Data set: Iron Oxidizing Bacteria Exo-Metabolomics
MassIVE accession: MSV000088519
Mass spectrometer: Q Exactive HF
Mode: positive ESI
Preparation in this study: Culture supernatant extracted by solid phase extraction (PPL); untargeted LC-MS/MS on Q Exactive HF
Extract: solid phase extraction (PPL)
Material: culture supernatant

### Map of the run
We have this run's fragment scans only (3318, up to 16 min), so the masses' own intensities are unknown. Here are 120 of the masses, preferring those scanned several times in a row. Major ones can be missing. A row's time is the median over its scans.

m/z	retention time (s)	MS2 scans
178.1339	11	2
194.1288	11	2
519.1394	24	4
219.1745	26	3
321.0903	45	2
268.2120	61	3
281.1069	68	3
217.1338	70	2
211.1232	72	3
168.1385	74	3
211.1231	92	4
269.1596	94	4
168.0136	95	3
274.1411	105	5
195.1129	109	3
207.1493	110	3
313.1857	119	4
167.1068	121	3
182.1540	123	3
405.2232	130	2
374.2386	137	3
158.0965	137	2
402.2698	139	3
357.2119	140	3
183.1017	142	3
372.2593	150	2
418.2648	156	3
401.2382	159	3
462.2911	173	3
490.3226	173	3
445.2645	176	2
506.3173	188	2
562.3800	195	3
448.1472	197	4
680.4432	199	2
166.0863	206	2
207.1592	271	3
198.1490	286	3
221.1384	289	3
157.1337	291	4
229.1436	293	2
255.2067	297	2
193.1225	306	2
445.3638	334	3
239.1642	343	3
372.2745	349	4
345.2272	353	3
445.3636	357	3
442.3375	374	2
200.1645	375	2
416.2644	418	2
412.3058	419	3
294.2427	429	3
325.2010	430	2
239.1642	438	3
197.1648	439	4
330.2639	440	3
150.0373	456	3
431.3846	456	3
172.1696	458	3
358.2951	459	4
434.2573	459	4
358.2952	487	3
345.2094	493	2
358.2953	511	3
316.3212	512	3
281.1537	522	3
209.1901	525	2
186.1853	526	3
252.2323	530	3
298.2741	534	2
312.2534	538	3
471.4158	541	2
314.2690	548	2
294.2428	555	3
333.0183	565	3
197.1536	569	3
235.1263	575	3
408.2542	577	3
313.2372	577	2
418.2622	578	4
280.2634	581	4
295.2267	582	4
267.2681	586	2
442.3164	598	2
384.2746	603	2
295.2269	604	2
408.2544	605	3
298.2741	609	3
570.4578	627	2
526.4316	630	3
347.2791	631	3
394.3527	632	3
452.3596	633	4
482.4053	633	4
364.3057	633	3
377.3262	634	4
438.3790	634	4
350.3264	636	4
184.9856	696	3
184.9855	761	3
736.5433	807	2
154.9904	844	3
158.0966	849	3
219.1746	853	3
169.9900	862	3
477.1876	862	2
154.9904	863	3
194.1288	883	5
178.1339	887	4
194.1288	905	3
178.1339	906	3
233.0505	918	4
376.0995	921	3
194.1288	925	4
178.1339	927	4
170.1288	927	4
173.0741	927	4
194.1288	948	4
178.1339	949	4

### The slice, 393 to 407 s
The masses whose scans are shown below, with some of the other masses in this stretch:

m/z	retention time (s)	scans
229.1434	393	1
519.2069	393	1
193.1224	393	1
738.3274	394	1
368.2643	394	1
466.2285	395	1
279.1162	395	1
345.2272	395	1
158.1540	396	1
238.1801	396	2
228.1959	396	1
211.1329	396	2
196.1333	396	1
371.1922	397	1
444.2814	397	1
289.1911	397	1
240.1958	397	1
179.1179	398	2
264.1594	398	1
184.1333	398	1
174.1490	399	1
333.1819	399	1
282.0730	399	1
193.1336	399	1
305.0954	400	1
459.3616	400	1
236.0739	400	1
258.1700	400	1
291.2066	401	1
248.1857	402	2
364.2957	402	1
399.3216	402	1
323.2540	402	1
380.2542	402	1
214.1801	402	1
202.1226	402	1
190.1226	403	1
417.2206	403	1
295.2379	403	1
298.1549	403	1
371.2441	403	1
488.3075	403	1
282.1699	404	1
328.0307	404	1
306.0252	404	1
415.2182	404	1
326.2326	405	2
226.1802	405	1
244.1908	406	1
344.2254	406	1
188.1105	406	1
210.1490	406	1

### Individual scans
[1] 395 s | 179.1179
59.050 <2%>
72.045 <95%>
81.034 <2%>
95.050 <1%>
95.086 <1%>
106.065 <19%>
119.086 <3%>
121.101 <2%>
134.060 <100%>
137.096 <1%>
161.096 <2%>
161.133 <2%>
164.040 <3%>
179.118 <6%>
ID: Composition C10H15N2O+; not identified further. Confidence 0.99. Class: Benzene and substituted derivatives.
Assigned peaks: 179.118 = precursor; 134.060 = C8H8NO+; 106.065 = C7H8N+; 72.045 = C3H6NO+

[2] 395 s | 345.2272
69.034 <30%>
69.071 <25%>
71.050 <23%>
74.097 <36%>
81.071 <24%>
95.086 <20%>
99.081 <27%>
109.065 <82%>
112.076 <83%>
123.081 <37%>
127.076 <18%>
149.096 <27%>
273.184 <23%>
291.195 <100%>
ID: Composition C18H33O6+; not identified further. Confidence 0.96.
Assigned peaks: 149.096 = C10H13O+; 127.076 = C7H11O2+; 123.081 = C8H11O+; 109.065 = C7H9O+; 99.081 = C6H11O+; 95.086 = C7H11+; 81.071 = C6H9+; 71.050 = C4H7O+; 69.071 = C5H9+; 69.034 = C4H5O+

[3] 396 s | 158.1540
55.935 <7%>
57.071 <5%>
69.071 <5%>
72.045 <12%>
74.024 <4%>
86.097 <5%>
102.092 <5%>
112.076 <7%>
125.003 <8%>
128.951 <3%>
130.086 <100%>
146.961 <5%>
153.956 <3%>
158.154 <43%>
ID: Likely formula C9H19NO ([M+H]+, ion C9H20NO+).

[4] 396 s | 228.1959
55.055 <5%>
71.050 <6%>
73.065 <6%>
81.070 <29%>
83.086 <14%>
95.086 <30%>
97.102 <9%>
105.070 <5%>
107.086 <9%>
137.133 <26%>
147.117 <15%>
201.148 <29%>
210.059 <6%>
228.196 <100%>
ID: Likely formula C13H25NO2 ([M+H]+, ion C13H26NO2+). Confidence 0.83.
Assigned peaks: 228.196 = precursor; 147.117 = C11H15+; 137.133 = C10H17+; 107.086 = C8H11+; 105.070 = C8H9+; 97.102 = C7H13+; 95.086 = C7H11+; 83.086 = C6H11+; 81.070 = C6H9+; 73.065 = C4H9O+; 71.050 = C4H7O+; 55.055 = C4H7+

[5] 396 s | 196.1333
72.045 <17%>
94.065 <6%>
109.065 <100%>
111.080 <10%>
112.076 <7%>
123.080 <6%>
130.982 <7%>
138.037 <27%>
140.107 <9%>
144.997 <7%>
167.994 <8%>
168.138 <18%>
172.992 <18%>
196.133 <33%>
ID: Composition C11H18NO2+; not identified further. Confidence 0.98.
Assigned peaks: 196.133 = precursor; 168.138 = C10H18NO+; 140.107 = C8H14NO+; 123.080 = C8H11O+; 112.076 = C6H10NO+; 111.080 = C7H11O+; 109.065 = C7H9O+; 94.065 = C6H8N+; 72.045 = C3H6NO+

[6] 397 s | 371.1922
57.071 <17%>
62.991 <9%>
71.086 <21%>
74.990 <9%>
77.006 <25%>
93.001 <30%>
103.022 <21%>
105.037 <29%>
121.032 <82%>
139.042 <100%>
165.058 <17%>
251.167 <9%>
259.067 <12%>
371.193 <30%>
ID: Best ion formula, uncertain: C16H35O5S2+. Confidence 0.51.
Assigned peaks: 371.193 = precursor; 259.067 = C8H19O5S2+; 165.058 = C6H13O3S+; 139.042 = C4H11O3S+; 121.032 = C4H9O2S+; 105.037 = C4H9OS+; 103.022 = C4H7OS+; 93.001 = C2H5O2S+; 77.006 = C2H5OS+; 74.990 = C2H3OS+; 71.086 = C5H11+; 62.991 = CH3OS+; 57.071 = C4H9+

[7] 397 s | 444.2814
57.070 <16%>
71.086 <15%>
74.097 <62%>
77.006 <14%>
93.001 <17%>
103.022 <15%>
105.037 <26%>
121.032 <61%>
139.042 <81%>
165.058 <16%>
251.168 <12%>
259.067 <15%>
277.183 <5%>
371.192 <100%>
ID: Small ions: 74.097 C4H12N+, 71.086 C5H11+, 57.070 C4H9+.

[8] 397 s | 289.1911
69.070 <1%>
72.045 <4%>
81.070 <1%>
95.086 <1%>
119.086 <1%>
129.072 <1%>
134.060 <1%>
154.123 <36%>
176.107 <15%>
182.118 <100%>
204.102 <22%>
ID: Likely formula C17H24N2O2 ([M+H]+, ion C17H25N2O2+). Confidence 0.98.
Chance of each structure for C17H24N2O2 [M+H]+: N-methyl-5-oxo-N-phenyl-5-piperidin-1-ylpentanamide, CN(C(=O)CCCC(=O)N1CCCCC1)c1ccccc1 (0.28); N-cyclopentyl-N'-methyl-N'-phenylpentanediamide, CN(C(=O)CCCC(=O)NC1CCCC1)c1ccccc1 (0.06); something else (0.66)
Assigned peaks: 204.102 = C12H14NO2+; 182.118 = C10H16NO2+; 176.107 = C11H14NO+; 154.123 = C9H16NO+

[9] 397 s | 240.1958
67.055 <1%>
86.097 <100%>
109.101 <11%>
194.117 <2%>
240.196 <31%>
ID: Composition C14H26NO2+; not identified further. Confidence 0.98.
Chance of each structure for C14H25NO2 [M+H]+: 2-(1-piperidin-1-ylcycloheptyl)acetic acid, O=C(O)CC1(N2CCCCC2)CCCCCC1 (0.09); CC(=O)CCCCCCC(=O)N1CCCCC1 (in silico) (0.04); something else (0.87)
Assigned peaks: 240.196 = precursor; 109.101 = C8H13+; 86.097 = C5H12N+

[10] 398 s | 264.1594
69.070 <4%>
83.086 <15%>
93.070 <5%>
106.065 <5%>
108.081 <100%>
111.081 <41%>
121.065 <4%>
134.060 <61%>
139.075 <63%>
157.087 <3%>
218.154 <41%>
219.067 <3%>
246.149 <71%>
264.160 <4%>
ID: Level 3: related to the [M+H]+ ion of 3-[N-(4-methylphenyl)carbamoyl]propanoic acid, Cc1ccc(NC(=O)CCC(=O)O)cc1, with +C4H8 (+56.0626 Da). So [M+H]+ of C15H21NO3. The formula is firmer than the structure.
Assigned peaks: 264.160 = precursor; 246.149 = C15H20NO2+; 218.154 = C14H20NO+; 157.087 = C8H13O3+; 134.060 = C8H8NO+; 111.081 = C7H11O+; 108.081 = C7H10N+; 106.065 = C7H8N+

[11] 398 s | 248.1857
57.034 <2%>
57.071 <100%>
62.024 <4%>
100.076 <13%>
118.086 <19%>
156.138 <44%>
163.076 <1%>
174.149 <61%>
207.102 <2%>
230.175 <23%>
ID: Likely formula C12H25NO4 ([M+H]+, ion C12H26NO4+). Confidence 0.99. Class: Glycerolipids.
Assigned peaks: 230.175 = C12H24NO3+; 174.149 = C9H20NO2+; 156.138 = C9H18NO+; 118.086 = C5H12NO2+; 100.076 = C5H10NO+; 62.024 = CH4NO2+; 57.071 = C4H9+

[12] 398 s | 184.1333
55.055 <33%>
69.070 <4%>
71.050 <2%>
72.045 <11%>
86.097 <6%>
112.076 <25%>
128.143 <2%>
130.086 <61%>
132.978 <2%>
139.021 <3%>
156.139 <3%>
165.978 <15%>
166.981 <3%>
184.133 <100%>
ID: Composition C10H18NO2+; not identified further. Confidence 1.00.
Assigned peaks: 184.133 = precursor; 156.139 = C9H18NO+; 130.086 = C6H12NO2+; 128.143 = C8H18N+; 112.076 = C6H10NO+; 86.097 = C5H12N+; 72.045 = C3H6NO+; 69.070 = C5H9+; 55.055 = C4H7+

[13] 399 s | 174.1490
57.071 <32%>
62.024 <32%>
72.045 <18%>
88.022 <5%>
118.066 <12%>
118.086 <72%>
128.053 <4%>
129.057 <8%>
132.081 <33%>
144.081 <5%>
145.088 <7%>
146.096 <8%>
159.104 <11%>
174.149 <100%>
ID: Likely formula C9H19NO2 ([M+H]+, ion C9H20NO2+). Confidence 0.90.
Assigned peaks: 174.149 = precursor; 118.086 = C5H12NO2+; 72.045 = C3H6NO+; 62.024 = CH4NO2+; 57.071 = C4H9+

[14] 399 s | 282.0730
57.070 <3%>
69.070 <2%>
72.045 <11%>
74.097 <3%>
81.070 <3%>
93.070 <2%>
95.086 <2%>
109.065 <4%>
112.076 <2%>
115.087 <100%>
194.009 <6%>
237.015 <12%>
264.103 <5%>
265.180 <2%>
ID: Mass differences fit C2H7N to 237.015. Tentative formulas, best first: C12H16N3OS2+, score 0.83; C11H12N3O6+, score 0.09. If right, neutral C12H15N3OS2, [M+H]+. Under C12H16N3OS2+: assigned ions: 237.015 C10H9N2OS2+, 194.009 C9H8NS2+, 115.087 C5H11N2O+, 72.045 C3H6NO+.

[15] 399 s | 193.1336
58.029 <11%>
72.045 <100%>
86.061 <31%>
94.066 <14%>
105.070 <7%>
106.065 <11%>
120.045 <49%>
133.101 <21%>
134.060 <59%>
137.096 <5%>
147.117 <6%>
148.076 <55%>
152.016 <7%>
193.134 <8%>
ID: Likely formula C11H16N2O ([M+H]+, ion C11H17N2O+). Confidence 0.84.
Assigned peaks: 193.134 = precursor; 148.076 = C9H10NO+; 137.096 = C9H13O+; 134.060 = C8H8NO+; 133.101 = C10H13+; 120.045 = C7H6NO+; 106.065 = C7H8N+; 105.070 = C8H9+; 94.066 = C6H8N+; 86.061 = C4H8NO+; 72.045 = C3H6NO+; 58.029 = C2H4NO+

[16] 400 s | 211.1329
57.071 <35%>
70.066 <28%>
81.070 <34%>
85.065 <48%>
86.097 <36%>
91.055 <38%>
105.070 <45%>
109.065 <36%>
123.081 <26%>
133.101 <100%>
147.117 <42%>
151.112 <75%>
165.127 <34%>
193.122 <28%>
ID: Putatively Jasmonic acid (C12H18O3, [M+H]+): O=C1CCC(CC(=O)O)C1CC=CCC Isomers are not excluded. Compound class: Fatty Acyls.
Assigned peaks: 193.122 = C12H17O2+; 165.127 = C11H17O+; 151.112 = C10H15O+ from *C1CCC(=O)C1CC=CCC; 147.117 = C11H15+; 133.101 = C10H13+; 123.081 = C8H11O+; 109.065 = C7H9O+; 105.070 = C8H9+; 91.055 = C7H7+; 85.065 = C5H9O+; 81.070 = C6H9+; 57.071 = C4H9+ from *C=CCC

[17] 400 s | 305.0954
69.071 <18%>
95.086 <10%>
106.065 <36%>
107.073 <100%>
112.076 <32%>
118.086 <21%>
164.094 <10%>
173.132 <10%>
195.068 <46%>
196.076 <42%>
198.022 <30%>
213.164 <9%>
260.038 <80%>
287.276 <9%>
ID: Likely formula C15H16N2O3S ([M+H]+, ion C15H17N2O3S+). Confidence 0.96. Class: Benzene and substituted derivatives.
Assigned peaks: 260.038 = C13H10NO3S+; 198.022 = C8H8NO3S+; 196.076 = C13H10NO+; 195.068 = C13H9NO+•; 173.132 = C13H17+; 164.094 = C9H12N2O+•; 118.086 = C5H12NO2+; 112.076 = C6H10NO+; 107.073 = C7H9N+•; 106.065 = C7H8N+; 95.086 = C7H11+; 69.071 = C5H9+

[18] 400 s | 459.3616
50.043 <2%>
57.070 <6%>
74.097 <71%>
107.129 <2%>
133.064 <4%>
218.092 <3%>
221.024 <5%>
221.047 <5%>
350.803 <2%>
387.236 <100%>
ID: Small ions: 74.097 C4H12N+, 57.070 C4H9+.

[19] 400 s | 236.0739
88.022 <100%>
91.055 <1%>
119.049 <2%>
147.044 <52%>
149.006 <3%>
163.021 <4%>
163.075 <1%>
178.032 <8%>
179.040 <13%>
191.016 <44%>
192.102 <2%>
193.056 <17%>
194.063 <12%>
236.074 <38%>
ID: Composition C12H14NO2S+; not identified further. Confidence 0.98.
Assigned peaks: 236.074 = precursor; 194.063 = C10H12NOS+; 193.056 = C10H11NOS+•; 191.016 = C10H7O2S+; 179.040 = C9H9NOS+•; 178.032 = C9H8NOS+; 163.021 = C9H7OS+; 147.044 = C9H7O2+; 88.022 = C3H6NS+

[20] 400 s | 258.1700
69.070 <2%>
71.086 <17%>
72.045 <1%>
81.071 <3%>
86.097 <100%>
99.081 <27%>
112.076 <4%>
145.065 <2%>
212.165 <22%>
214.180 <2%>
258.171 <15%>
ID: Likely formula C13H23NO4 ([M+H]+, ion C13H24NO4+). Confidence 0.97. Class: Carboxylic acids and derivatives.
Chance of each structure for C13H23NO4 [M+H]+: CCCCCC(=O)C(=O)NC(CC(C)C)C(=O)O (in silico) (0.08); CCCCCC(=O)C(=O)NC(C(=O)O)C(C)CC (in silico) (0.03); something else (0.89)
Assigned peaks: 258.171 = precursor; 212.165 = C12H22NO2+; 112.076 = C6H10NO+; 99.081 = C6H11O+; 86.097 = C5H12N+; 71.086 = C5H11+

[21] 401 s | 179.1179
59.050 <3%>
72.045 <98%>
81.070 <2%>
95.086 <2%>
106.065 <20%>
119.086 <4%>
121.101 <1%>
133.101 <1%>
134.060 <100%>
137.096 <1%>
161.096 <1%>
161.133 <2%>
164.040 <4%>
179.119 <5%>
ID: Composition C10H15N2O+; not identified further. Confidence 0.99. Class: Benzene and substituted derivatives.
Assigned peaks: 179.119 = precursor; 134.060 = C8H8NO+; 106.065 = C7H8N+; 72.045 = C3H6NO+

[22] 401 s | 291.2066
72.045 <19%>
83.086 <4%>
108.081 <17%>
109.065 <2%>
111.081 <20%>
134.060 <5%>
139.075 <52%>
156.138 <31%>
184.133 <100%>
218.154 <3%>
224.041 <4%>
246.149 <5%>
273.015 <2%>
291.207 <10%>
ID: Likely formula C17H26N2O2 ([M+H]+, ion C17H27N2O2+). Confidence 0.96. Class: Benzene and substituted derivatives.
Assigned peaks: 291.207 = precursor; 246.149 = C15H20NO2+; 184.133 = C10H18NO2+; 156.138 = C9H18NO+; 139.075 = C8H11O2+; 134.060 = C8H8NO+; 111.081 = C7H11O+; 108.081 = C7H10N+; 83.086 = C6H11+; 72.045 = C3H6NO+

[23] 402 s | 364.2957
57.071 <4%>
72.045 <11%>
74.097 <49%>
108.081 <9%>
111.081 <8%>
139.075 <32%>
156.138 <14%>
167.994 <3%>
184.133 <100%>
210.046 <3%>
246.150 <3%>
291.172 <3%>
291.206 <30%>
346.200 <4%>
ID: Small ions: 111.081 C7H11O+, 108.081 C7H10N+, 74.097 C4H12N+, 72.045 C3H6NO+.

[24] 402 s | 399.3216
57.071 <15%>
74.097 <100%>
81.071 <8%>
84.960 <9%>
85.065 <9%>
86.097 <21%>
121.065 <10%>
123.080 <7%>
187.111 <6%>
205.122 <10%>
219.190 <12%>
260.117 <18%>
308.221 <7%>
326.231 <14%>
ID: Best ion formula, uncertain: C22H43N2O4+. Confidence 0.56.
Assigned peaks: 205.122 = C13H17O2+; 187.111 = C13H15O+; 123.080 = C8H11O+; 121.065 = C8H9O+; 86.097 = C5H12N+; 85.065 = C5H9O+; 81.071 = C6H9+; 74.097 = C4H12N+; 57.071 = C4H9+

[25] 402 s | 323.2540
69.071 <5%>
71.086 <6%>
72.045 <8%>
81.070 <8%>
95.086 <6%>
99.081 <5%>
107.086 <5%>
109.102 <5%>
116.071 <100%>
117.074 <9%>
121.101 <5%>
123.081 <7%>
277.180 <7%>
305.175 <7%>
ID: Small ions: 123.081 C8H11O+, 116.071 C5H10NO2+, 95.086 C7H11+, 81.070 C6H9+, 72.045 C3H6NO+, 71.086 C5H11+. Tentative formulas, best first: C15H35N2O5+, score 0.08.

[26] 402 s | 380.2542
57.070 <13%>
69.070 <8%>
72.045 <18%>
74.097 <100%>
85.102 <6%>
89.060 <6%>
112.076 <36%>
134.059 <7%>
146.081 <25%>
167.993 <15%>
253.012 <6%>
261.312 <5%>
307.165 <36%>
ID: [M+H]+ of C20H33N3O4: Celiprolol, CCN(CC)C(=O)Nc1ccc(OCC(O)CNC(C)(C)C)c(C(C)=O)c1. Confidence 0.92.
Chance of each structure for C20H33N3O4 [M+H]+: Celiprolol, CCN(CC)C(=O)Nc1ccc(OCC(O)CNC(C)(C)C)c(C(C)=O)c1 (0.92); something else (0.08)
Assigned peaks: 307.165 = C16H23N2O4+; 146.081 = C6H12NO3+; 112.076 = C6H10NO+; 85.102 = C6H13+; 74.097 = C4H12N+; 72.045 = C3H6NO+; 69.070 = C5H9+; 57.070 = C4H9+ from *C(C)(C)C

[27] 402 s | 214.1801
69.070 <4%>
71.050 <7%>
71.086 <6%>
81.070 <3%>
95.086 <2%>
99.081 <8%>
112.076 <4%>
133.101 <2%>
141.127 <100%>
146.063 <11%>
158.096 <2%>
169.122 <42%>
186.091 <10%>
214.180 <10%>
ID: Composition C12H24NO2+; not identified further. Confidence 0.99.
Assigned peaks: 214.180 = precursor; 169.122 = C10H17O2+; 141.127 = C9H17O+; 99.081 = C6H11O+; 71.086 = C5H11+; 71.050 = C4H7O+; 69.070 = C5H9+

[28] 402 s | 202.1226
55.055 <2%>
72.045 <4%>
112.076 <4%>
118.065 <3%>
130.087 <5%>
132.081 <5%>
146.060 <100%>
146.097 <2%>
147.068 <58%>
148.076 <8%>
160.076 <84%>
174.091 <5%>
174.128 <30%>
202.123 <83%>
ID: Composition C13H16NO+; not identified further. Confidence 0.96.
Assigned peaks: 202.123 = precursor; 174.128 = C12H16N+; 174.091 = C11H12NO+; 160.076 = C10H10NO+; 148.076 = C9H10NO+; 147.068 = C9H9NO+•; 146.060 = C9H8NO+; 132.081 = C9H10N+; 72.045 = C3H6NO+

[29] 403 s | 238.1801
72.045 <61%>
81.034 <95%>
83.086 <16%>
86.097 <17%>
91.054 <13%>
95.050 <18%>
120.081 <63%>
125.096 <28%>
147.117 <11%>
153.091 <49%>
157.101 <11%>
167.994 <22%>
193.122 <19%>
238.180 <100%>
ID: Best ion formula, uncertain: C14H24NO2+. Confidence 0.84.
Assigned peaks: 238.180 = precursor; 193.122 = C12H17O2+; 157.101 = C12H13+; 153.091 = C9H13O2+; 147.117 = C11H15+; 125.096 = C8H13O+; 120.081 = C8H10N+; 95.050 = C6H7O+; 91.054 = C7H7+; 86.097 = C5H12N+; 83.086 = C6H11+; 81.034 = C5H5O+; 72.045 = C3H6NO+

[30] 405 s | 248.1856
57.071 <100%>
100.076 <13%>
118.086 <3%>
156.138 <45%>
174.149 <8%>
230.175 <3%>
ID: Likely formula C12H25NO4 ([M+H]+, ion C12H26NO4+). Confidence 0.99. Class: Glycerolipids.
Assigned peaks: 174.149 = C9H20NO2+; 156.138 = C9H18NO+; 100.076 = C5H10NO+; 57.071 = C4H9+

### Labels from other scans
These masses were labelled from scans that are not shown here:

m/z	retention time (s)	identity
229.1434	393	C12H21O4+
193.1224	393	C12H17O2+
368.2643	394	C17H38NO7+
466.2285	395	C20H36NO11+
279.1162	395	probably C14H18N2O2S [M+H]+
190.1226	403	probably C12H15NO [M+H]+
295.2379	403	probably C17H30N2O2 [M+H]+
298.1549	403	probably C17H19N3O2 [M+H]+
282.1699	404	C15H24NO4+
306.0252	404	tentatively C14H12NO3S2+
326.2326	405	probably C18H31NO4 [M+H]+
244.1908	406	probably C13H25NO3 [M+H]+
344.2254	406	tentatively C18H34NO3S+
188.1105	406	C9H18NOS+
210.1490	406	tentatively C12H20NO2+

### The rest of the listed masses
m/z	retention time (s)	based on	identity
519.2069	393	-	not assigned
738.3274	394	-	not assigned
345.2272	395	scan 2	C18H33O6+
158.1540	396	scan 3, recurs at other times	probably C9H19NO [M+H]+ (perhaps background, or a peak's tail)
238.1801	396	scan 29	tentatively C14H24NO2+
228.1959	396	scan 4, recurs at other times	probably C13H25NO2 [M+H]+ (perhaps background, or a peak's tail)
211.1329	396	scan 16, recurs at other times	putatively Jasmonic acid, C12H18O3 [M+H]+ (perhaps background, or a peak's tail)
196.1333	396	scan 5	C11H18NO2+
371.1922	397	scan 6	tentatively C16H35O5S2+
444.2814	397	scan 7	not assigned
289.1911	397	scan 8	probably C17H24N2O2 [M+H]+
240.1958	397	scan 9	C14H26NO2+
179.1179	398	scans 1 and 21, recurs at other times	C10H15N2O+ (perhaps background, or a peak's tail)
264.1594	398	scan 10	probably C15H21NO3 [M+H]+
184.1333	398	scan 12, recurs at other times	C10H18NO2+ (perhaps background, or a peak's tail)
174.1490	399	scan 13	probably C9H19NO2 [M+H]+
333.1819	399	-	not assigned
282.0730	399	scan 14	not assigned
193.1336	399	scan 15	probably C11H16N2O [M+H]+
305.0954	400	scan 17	probably C15H16N2O3S [M+H]+
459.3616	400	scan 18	not assigned
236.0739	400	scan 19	C12H14NO2S+
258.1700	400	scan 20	probably C13H23NO4 [M+H]+
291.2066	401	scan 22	probably C17H26N2O2 [M+H]+
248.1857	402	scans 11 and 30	probably C12H25NO4 [M+H]+
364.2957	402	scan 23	not assigned
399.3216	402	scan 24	tentatively C22H43N2O4+
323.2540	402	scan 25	not assigned
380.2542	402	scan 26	Celiprolol, C20H33N3O4 [M+H]+
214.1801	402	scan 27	C12H24NO2+
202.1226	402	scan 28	C13H16NO+
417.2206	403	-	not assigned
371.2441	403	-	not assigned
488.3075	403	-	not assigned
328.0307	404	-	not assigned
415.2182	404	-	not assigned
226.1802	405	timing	probably [M+H-H2O]+ of the molecule that gives 244.1908 (C13H25NO3)

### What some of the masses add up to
- At 406 s, 2 masses probably come from one molecule, C13H25NO3: 244.1908 [M+H]+ and 226.1802 [M+H-H2O]+.